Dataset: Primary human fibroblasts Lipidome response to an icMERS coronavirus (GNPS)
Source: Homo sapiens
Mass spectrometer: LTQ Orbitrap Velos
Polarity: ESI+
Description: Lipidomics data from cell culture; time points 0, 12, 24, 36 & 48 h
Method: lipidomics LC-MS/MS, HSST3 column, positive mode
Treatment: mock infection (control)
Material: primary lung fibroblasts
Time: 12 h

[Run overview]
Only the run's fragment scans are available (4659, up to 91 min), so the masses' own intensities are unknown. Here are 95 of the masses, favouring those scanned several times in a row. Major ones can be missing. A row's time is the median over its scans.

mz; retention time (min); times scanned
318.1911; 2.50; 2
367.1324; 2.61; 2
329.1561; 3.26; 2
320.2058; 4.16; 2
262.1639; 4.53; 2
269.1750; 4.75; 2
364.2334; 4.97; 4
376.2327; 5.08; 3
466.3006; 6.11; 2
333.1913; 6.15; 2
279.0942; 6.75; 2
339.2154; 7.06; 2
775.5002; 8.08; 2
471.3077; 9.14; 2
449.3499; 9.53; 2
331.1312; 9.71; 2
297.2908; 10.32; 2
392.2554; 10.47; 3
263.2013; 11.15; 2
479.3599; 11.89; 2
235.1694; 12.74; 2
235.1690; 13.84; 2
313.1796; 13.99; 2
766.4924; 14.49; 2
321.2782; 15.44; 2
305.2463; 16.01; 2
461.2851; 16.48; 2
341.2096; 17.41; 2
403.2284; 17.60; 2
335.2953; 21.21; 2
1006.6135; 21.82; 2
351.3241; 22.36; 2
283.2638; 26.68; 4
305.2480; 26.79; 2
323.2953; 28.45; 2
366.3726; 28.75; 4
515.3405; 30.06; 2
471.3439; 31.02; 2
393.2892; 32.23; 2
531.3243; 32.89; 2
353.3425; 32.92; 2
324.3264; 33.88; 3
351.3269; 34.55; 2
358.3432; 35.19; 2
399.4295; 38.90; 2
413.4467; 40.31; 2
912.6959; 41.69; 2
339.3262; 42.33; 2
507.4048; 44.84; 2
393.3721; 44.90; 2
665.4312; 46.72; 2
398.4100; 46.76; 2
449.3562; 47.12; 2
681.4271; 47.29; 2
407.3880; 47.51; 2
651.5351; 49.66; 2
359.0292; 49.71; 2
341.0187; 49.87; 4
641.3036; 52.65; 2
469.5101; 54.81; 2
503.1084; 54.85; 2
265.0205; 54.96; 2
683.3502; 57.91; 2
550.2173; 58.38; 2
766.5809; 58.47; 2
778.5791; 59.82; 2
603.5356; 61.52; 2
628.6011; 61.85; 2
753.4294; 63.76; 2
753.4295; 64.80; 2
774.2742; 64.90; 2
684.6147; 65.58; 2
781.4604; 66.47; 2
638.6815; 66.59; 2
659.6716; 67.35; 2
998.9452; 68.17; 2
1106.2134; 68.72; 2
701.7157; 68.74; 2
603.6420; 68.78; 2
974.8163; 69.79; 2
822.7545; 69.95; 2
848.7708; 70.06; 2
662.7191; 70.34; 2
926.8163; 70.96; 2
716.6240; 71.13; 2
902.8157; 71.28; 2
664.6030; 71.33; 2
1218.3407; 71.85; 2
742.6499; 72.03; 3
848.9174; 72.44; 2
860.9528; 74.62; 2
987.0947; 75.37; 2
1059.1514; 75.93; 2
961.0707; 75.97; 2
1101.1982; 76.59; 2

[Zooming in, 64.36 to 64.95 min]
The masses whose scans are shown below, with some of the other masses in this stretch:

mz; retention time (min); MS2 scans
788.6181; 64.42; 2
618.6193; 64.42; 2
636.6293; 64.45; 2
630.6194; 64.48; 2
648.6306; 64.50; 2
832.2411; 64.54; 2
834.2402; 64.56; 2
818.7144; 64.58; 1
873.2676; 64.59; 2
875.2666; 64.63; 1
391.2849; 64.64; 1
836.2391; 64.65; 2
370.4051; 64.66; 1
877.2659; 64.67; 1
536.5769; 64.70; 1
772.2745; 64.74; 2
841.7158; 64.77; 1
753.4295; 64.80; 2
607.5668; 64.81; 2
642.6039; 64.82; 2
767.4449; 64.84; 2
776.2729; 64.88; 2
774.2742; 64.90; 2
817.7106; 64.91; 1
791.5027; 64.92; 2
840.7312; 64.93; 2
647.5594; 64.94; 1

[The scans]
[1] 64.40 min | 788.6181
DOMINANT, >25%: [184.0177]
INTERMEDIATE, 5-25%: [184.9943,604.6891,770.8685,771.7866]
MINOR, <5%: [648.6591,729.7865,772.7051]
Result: Best ion formula, uncertain: C44H87NO8P+. This scan alone may not settle the call. Some main peaks are unassigned, so the spectrum may be mixed.

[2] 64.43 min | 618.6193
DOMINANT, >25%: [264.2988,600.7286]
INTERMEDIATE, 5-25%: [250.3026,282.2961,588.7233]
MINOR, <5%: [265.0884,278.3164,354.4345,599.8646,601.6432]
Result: Ion formula C41H80NO2+; adduct and structure open. This scan alone may not settle the call. Some main peaks are unassigned, so the spectrum may be mixed.

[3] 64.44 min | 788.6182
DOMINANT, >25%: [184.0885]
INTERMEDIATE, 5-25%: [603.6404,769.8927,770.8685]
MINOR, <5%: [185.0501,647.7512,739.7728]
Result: Likely formula C44H86NO8P ([M+H]+, ion C44H87NO8P+). Class: Glycerophospholipids.
Peaks:
  603.6404 C42H83O+

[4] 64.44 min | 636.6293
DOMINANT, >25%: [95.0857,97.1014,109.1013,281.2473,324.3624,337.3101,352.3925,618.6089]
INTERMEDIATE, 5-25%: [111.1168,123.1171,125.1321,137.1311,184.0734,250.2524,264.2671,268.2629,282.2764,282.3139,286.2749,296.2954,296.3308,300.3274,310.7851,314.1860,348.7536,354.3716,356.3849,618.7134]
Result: Likely the lipid Cer 41:1;O2 (C41H81NO3, [M+H]+).
Peaks:
  95.0857 C7H11+
  97.1014 C7H13+
  109.1013 C8H13+
  111.1168 C8H15+
  123.1171 C9H15+
  125.1321 C9H17+
  250.2524 C17H32N+
  264.2671 C18H34N+
  268.2629 C17H34NO+
  281.2473 C18H33O2+
  282.3139 C19H40N+
  286.2749 C17H36NO2+
  296.2954 C19H38NO+
  296.3308 C20H42N+
  300.3274 C19H42NO+
  324.3624 C22H46N+
  337.3101 C22H41O2+
  352.3925 C24H50N+
  354.3716 C23H48NO+

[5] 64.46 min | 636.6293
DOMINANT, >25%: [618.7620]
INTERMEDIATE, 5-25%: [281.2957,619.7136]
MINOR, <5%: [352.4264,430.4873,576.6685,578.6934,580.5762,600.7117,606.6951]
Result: Best ion formula, uncertain: C41H82NO3+.

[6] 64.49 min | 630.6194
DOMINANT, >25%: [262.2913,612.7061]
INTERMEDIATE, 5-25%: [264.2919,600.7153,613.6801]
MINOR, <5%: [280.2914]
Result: Ion formula C42H80NO2+; adduct and structure open. This scan alone may not settle the call. Some main peaks are unassigned, so the spectrum may be mixed.

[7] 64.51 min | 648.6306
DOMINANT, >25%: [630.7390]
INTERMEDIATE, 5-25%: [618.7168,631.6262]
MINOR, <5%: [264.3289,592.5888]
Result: Best ion formula, uncertain: C42H82NO3+. This scan alone may not settle the call. Some main peaks are unassigned, so the spectrum may be mixed.

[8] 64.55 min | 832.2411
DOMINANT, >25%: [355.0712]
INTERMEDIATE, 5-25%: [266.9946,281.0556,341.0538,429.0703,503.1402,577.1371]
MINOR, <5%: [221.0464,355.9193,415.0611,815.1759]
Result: Reads as siloxane background ion. This scan alone may not settle the call.

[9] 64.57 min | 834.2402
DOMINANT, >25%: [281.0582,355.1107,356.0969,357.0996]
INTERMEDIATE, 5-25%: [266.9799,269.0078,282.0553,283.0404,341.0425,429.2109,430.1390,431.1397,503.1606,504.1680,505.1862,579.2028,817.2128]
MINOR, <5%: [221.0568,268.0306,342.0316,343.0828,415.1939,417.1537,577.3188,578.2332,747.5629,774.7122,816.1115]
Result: Best ion formula, uncertain: C38H44NO20+. This scan alone may not settle the call.
Peaks:
  355.1107 C27H15O+
  356.0969 C15H18NO9+
  429.2109 C21H33O9+
  431.1397 C15H27O14+
  503.1606 C18H31O16+
  505.1862 C29H29O8+
  579.2028 C35H31O8+

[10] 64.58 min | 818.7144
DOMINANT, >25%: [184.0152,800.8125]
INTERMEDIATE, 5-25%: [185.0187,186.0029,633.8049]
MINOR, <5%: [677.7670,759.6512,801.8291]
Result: Best ion formula, uncertain: C46H97N3O6P+. This scan alone may not settle the call.

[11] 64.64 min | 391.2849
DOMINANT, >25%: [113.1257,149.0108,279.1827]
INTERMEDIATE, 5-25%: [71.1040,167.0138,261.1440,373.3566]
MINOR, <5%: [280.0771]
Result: Best ion formula, uncertain: C24H39O4+. This scan alone may not settle the call. Some main peaks are unassigned, so the spectrum may be mixed.

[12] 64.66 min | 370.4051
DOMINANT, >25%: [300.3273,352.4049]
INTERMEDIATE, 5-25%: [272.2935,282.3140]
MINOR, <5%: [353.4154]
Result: Best ion formula, uncertain: C24H52NO+.

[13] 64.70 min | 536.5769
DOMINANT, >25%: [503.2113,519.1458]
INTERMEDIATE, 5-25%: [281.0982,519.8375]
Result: Best ion formula, uncertain: C36H74NO+.

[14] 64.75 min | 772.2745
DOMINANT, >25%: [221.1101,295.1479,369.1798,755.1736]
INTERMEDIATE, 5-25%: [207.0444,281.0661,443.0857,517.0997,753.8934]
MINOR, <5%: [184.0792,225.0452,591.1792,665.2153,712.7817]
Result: Reads as siloxane background ion. This scan alone may not settle the call.

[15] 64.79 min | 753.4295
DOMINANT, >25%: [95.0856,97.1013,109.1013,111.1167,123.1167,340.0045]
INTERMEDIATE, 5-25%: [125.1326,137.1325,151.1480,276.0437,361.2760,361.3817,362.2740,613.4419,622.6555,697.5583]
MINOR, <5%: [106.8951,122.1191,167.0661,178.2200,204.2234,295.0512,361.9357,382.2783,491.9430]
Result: By mass alone: 151.1480 C11H19+, 137.1325 C10H17+, 125.1326 C9H17+, 123.1167 C9H15+, 111.1167 C8H15+, 109.1013 C8H13+, 97.1013 C7H13+, 95.0856 C7H11+.

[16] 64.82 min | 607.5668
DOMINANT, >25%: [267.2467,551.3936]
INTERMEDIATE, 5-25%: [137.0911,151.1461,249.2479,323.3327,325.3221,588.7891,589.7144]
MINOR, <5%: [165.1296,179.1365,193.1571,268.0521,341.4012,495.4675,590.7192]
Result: Ion formula C39H75O4+; adduct and structure open. This scan alone may not settle the call.

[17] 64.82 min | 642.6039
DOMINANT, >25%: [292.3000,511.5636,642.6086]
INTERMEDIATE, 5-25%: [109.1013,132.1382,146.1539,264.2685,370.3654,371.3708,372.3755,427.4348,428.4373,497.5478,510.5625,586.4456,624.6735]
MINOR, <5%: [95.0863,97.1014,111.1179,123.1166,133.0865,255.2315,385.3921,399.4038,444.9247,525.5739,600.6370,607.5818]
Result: Best ion formula, uncertain: C39H80NO5+.

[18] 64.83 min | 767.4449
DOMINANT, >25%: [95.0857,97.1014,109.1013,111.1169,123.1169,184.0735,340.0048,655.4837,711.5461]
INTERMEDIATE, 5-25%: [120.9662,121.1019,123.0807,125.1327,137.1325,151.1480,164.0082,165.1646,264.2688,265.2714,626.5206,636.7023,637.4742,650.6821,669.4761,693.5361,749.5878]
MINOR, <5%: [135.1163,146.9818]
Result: By mass alone: 165.1646 C12H21+, 151.1480 C11H19+, 137.1325 C10H17+, 125.1327 C9H17+, 123.1169 C9H15+, 121.1019 C9H13+, 111.1169 C8H15+, 109.1013 C8H13+, 97.1014 C7H13+, 95.0857 C7H11+.

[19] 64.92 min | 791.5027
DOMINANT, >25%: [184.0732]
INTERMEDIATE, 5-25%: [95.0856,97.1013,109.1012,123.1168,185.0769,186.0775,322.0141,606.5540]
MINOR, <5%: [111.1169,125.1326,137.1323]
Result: By mass alone: 123.1168 C9H15+, 109.1012 C8H13+, 97.1013 C7H13+, 95.0856 C7H11+.

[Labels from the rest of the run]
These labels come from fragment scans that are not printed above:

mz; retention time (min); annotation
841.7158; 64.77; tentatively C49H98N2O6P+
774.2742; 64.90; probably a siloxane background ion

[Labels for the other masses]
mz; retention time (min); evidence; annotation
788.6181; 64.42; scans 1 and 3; probably C44H86NO8P [M+H]+
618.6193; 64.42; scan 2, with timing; probably [M+H-H2O]+ of the molecule that gives 636.6293 (likely Cer 41:1;O2)
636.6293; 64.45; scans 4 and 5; likely Cer 41:1;O2, C41H81NO3 [M+H]+
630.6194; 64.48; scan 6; probably C42H80NO2+ (the spectrum may be mixed)
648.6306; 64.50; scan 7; tentatively C42H82NO3+ (the spectrum may be mixed)
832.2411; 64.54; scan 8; probably a siloxane background ion
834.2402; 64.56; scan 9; tentatively C38H44NO20+
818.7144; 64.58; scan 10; tentatively C46H97N3O6P+
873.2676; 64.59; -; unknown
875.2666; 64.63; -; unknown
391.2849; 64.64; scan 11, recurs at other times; tentatively C24H39O4+ (the spectrum may be mixed) (perhaps background, or a peak's tail)
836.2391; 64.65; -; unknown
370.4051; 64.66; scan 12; tentatively C24H52NO+
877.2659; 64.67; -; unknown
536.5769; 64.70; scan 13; tentatively C36H74NO+
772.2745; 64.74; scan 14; probably a siloxane background ion
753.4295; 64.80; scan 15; unknown
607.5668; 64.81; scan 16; probably C39H75O4+
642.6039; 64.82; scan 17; tentatively C39H80NO5+
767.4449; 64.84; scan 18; unknown
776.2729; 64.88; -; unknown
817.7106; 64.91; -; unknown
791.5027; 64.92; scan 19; unknown
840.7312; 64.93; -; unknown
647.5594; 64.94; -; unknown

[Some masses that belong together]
- At 64.45 min, 2 masses probably come from one molecule, likely Cer 41:1;O2 (C41H81NO3): 636.6293 [M+H]+ and 618.6193 [M+H-H2O]+.